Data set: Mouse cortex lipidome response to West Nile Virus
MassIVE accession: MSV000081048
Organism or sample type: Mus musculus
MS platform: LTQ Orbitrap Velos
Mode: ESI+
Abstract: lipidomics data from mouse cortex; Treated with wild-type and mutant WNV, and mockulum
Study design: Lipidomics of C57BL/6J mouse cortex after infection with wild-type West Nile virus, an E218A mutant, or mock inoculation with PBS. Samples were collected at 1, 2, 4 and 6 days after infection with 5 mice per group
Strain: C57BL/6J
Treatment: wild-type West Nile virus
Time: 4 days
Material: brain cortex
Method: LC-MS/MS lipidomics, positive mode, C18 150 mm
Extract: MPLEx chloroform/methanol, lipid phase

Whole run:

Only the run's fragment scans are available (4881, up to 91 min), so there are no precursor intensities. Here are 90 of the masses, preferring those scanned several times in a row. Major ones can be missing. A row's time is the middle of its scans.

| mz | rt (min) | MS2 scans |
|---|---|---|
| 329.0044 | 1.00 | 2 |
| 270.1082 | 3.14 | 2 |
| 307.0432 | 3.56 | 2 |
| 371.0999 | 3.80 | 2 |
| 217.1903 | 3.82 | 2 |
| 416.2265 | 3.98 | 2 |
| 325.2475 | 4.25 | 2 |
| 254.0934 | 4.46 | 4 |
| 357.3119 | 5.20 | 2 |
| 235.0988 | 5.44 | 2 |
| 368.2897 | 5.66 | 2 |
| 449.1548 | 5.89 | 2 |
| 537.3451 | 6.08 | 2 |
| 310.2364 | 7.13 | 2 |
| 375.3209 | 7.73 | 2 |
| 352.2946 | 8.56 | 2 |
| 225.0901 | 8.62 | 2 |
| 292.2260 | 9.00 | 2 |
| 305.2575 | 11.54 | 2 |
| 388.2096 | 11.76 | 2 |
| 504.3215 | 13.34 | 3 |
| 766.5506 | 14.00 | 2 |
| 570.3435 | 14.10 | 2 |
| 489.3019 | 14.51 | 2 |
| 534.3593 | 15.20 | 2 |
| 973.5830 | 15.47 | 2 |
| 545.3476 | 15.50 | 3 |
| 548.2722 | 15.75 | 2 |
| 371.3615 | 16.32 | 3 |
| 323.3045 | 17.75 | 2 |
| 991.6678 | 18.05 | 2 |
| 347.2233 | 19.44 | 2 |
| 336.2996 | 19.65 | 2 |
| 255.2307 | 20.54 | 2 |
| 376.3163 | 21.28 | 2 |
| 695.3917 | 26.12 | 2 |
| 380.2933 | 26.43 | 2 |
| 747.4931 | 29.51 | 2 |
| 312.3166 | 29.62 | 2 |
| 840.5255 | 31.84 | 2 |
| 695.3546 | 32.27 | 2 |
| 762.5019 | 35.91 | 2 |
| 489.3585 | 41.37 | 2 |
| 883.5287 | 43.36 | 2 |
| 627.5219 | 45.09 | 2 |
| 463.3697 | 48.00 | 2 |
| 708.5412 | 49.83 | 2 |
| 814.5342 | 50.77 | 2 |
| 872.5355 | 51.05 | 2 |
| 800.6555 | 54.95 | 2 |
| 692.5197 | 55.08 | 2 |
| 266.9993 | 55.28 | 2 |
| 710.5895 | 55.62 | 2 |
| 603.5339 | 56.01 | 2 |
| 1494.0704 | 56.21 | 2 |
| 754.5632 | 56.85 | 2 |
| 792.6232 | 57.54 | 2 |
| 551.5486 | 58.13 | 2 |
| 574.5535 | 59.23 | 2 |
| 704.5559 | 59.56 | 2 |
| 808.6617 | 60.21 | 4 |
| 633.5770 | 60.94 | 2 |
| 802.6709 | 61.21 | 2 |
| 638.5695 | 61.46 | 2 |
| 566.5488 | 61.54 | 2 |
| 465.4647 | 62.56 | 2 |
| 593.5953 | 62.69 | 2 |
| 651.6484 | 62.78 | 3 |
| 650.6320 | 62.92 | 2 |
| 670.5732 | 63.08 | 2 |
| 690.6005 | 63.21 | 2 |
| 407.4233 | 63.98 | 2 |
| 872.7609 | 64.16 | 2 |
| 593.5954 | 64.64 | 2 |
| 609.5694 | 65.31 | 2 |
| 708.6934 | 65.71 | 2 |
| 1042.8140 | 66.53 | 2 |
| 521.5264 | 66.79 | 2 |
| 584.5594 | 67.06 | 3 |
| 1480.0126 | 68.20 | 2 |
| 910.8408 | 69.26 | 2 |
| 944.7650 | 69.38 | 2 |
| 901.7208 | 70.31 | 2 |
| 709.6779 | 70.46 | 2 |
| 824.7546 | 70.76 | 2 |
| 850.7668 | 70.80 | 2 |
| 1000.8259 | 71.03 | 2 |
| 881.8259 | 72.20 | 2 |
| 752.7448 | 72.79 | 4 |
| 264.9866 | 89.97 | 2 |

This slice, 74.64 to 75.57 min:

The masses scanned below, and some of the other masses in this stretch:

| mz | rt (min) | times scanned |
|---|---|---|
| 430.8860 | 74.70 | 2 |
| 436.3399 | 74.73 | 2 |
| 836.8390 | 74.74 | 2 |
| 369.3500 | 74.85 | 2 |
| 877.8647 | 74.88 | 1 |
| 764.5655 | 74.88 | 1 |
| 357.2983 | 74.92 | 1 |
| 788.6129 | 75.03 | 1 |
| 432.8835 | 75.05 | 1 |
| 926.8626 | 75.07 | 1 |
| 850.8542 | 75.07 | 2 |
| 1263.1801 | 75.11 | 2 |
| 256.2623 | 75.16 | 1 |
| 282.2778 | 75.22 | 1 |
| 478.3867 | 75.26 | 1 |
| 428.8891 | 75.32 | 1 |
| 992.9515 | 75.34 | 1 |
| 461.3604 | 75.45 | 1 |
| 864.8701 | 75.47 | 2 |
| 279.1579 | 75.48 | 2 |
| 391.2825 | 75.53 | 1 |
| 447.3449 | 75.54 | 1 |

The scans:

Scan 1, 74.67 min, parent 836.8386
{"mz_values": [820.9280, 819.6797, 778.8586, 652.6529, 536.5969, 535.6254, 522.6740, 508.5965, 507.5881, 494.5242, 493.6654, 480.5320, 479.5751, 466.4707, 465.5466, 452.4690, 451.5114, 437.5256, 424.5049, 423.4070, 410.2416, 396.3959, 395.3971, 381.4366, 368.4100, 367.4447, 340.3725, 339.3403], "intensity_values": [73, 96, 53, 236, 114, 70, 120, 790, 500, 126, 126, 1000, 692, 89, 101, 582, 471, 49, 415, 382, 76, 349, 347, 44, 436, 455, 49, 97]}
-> Best ion formula, uncertain: C54H110NO4+. A better scan would help confirm this.

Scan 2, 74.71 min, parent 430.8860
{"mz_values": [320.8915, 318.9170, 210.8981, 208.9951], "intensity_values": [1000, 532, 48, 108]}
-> Reads as inorganic or metal-containing ion. Estimated probability 0.65.

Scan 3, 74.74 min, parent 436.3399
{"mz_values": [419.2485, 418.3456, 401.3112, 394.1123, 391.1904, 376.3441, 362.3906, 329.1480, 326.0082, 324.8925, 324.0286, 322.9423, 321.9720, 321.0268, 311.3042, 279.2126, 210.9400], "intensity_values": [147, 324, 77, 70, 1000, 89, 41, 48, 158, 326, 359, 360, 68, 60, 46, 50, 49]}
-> Best ion formula, uncertain: C26H46NO4+. Much of the strong signal is not assigned to this ion.

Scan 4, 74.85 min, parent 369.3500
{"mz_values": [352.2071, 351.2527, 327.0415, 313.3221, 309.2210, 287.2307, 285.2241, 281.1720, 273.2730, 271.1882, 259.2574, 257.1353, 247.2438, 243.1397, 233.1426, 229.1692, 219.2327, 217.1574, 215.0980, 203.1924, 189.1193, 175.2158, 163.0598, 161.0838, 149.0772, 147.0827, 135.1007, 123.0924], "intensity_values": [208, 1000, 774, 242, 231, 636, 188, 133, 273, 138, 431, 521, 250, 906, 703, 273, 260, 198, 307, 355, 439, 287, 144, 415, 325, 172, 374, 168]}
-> Composition C27H45+; not identified further. A better scan would help confirm this. Much of the strong signal is not assigned to this ion.

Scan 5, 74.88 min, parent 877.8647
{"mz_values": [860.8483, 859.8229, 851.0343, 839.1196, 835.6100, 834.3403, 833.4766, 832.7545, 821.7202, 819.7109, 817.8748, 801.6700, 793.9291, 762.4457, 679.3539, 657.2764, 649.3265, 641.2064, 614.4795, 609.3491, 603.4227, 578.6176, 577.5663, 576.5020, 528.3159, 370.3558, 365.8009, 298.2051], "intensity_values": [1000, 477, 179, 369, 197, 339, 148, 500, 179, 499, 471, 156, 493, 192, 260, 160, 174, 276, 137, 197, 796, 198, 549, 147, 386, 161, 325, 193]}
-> Best ion formula, uncertain: C56H113N2O4+. This ion alone may not settle the call.

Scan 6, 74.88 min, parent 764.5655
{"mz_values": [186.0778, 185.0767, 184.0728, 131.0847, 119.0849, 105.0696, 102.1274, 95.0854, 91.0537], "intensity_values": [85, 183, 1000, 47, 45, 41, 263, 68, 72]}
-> By mass alone: 102.1274 C6H16N+, 95.0854 C7H11+, 91.0537 C7H7+. Formula: undetermined. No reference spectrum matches.

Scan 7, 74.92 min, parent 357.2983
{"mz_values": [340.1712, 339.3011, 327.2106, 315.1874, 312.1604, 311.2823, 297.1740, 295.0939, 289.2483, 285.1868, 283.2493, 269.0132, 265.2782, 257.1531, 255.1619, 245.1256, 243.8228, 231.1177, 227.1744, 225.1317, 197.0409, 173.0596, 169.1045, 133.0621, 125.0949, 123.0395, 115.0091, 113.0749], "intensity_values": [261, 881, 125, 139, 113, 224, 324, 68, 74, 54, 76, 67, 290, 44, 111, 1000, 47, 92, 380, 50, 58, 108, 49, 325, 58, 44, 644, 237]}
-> Composition C21H41O4+; not identified further. A better scan would help confirm this. Much of the strong signal is not assigned to this ion.

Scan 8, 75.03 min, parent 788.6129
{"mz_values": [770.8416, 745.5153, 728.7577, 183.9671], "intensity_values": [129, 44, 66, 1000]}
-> Best ion formula, uncertain: C44H87NO8P+. A better scan would help confirm this.

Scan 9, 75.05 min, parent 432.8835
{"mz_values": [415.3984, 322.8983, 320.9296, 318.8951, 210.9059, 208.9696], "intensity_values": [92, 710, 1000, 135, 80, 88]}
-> Reads as inorganic or metal-containing ion. Estimated probability 0.80.

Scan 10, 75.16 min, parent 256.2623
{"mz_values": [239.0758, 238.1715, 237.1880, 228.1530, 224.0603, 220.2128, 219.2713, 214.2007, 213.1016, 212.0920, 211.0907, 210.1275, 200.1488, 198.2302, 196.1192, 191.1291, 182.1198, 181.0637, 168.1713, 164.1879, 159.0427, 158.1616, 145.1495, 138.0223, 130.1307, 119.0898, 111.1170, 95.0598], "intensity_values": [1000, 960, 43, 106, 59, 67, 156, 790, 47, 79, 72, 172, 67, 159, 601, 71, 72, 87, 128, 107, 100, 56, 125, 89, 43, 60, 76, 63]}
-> By mass alone: 111.1170 C8H15+. Formula: undetermined. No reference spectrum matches.

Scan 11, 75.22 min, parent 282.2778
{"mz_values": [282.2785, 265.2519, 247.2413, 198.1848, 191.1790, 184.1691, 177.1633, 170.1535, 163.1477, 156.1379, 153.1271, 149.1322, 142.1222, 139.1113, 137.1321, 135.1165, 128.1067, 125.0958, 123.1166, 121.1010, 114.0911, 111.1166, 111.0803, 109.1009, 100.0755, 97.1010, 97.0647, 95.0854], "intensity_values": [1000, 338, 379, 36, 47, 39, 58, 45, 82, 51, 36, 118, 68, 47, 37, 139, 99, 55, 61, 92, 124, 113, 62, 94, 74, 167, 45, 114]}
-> Tentatively the lipid FA 18:1 amide (C18H35NO, [M+H]+). Estimated probability 0.53.
Peak formulas, by exact mass:
- 95.0854 C7H11+
- 97.0647 C6H9O+
- 97.1010 C7H13+
- 100.0755 C5H10NO+
- 109.1009 C8H13+
- 111.0803 C7H11O+
- 111.1166 C8H15+
- 114.0911 C6H12NO+
- 121.1010 C9H13+
- 123.1166 C9H15+
- 125.0958 C8H13O+
- 128.1067 C7H14NO+
- 135.1165 C10H15+
- 137.1321 C10H17+
- 139.1113 C9H15O+
- 142.1222 C8H16NO+
- 149.1322 C11H17+
- 153.1271 C10H17O+
- 156.1379 C9H18NO+
- 170.1535 C10H20NO+
- 184.1691 C11H22NO+ loss of C7H14
- 198.1848 C12H24NO+ loss of C6H12
- 247.2413 C18H31+ loss of H2O + NH3
- 265.2519 C18H33O+ loss of NH3
- 282.2785 precursor

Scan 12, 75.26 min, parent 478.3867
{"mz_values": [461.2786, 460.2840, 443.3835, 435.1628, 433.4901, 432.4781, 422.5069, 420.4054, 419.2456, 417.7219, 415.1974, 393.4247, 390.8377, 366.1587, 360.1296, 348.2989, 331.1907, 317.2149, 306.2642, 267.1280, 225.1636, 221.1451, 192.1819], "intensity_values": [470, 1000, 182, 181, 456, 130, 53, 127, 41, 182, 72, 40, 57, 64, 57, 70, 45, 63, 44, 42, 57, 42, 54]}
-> Best ion formula, uncertain: C29H52NO4+. A better scan would help confirm this. Much of the strong signal is not assigned to this ion.

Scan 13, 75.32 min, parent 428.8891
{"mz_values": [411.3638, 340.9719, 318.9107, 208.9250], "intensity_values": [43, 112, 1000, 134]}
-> Reads as inorganic or metal-containing ion. Estimated probability 0.80.

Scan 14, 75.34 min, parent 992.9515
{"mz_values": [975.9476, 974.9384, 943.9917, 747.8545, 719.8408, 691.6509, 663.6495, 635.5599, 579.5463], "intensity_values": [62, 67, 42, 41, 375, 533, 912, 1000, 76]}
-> Best ion formula, uncertain: C63H126NO6+.

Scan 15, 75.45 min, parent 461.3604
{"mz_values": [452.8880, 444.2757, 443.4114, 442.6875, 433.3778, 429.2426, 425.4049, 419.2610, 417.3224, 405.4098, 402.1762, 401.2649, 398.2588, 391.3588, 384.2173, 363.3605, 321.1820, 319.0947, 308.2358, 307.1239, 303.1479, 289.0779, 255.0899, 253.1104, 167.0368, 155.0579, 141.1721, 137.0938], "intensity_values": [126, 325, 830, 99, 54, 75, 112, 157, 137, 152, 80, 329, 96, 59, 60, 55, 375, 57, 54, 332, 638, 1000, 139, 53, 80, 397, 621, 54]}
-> Best ion formula, uncertain: C29H49O4+. A better scan would help confirm this. Much of the strong signal is not assigned to this ion.

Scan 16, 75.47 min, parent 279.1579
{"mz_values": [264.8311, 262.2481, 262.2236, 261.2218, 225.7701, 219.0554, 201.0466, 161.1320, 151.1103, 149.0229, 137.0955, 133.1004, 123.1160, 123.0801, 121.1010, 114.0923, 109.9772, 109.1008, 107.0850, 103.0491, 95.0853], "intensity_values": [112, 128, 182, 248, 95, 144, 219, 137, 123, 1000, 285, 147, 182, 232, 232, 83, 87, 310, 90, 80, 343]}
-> Ion C16H23O4+, likely [M+H]+ of C16H22O4; structure open. Estimated probability 0.87. Likely class: Benzene and substituted derivatives.
Peak formulas, by exact mass:
- 95.0853 C7H11+
- 107.0850 C8H11+
- 109.1008 C8H13+
- 121.1010 C9H13+
- 123.0801 C8H11O+
- 123.1160 C9H15+
- 133.1004 C10H13+
- 137.0955 C9H13O+
- 149.0229 C8H5O3+
- 161.1320 C12H17+
Chance of each structure for C16H22O4 [M+H]+:
- Dibutyl phthalate, CCCCOC(=O)c1ccccc1C(=O)OCCCC, p=0.09
- Octyl hydrogen phthalate, CCCCCCCCOC(=O)c1ccccc1C(=O)O, p=0.03
- other, p=0.88

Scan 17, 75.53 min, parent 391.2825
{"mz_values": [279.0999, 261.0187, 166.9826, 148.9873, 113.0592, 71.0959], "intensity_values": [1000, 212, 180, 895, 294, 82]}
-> Ion C24H39O4+, likely [M+H]+ of C24H38O4; structure open. Much of the strong signal is not assigned to this ion.

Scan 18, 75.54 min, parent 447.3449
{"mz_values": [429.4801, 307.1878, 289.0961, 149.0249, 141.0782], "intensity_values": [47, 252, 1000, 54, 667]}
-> Best ion formula, uncertain: C28H47O4+. A better scan would help confirm this. Much of the strong signal is not assigned to this ion.

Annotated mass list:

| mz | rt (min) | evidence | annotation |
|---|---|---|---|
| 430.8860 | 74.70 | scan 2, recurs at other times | probably an inorganic or metal-containing ion (perhaps background, or a peak's tail) |
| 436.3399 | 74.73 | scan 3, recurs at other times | tentatively C26H46NO4+ (the spectrum may be mixed) (perhaps background, or a peak's tail) |
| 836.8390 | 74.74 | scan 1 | tentatively C54H110NO4+ |
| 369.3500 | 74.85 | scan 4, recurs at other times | probably C27H45+ (the spectrum may be mixed) (perhaps background, or a peak's tail) |
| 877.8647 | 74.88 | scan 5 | tentatively C56H113N2O4+ |
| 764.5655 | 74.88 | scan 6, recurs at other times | unlabelled (perhaps background, or a peak's tail) |
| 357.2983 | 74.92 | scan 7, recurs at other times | probably C21H41O4+ (the spectrum may be mixed) (perhaps background, or a peak's tail) |
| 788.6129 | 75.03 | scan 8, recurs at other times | tentatively C44H87NO8P+ (perhaps background, or a peak's tail) |
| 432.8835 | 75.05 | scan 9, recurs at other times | probably an inorganic or metal-containing ion (perhaps background, or a peak's tail) |
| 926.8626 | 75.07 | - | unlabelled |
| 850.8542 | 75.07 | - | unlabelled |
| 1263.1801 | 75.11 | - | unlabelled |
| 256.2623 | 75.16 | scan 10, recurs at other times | unlabelled (perhaps background, or a peak's tail) |
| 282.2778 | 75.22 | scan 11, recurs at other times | tentatively FA 18:1 amide, C18H35NO [M+H]+, usually a lab contaminant (perhaps background, or a peak's tail) |
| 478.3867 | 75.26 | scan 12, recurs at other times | tentatively C29H52NO4+ (the spectrum may be mixed) (perhaps background, or a peak's tail) |
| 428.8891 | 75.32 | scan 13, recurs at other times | probably an inorganic or metal-containing ion (perhaps background, or a peak's tail) |
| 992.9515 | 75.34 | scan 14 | tentatively C63H126NO6+ |
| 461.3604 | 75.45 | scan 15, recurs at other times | tentatively C29H49O4+ (the spectrum may be mixed) (perhaps background, or a peak's tail) |
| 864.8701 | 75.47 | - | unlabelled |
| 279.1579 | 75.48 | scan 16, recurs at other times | probably C16H22O4 [M+H]+ (perhaps background, or a peak's tail) |
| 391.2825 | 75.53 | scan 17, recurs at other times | probably C24H38O4 [M+H]+ (the spectrum may be mixed) (perhaps background, or a peak's tail) |
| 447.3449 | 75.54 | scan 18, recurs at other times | tentatively C28H47O4+ (the spectrum may be mixed) (perhaps background, or a peak's tail) |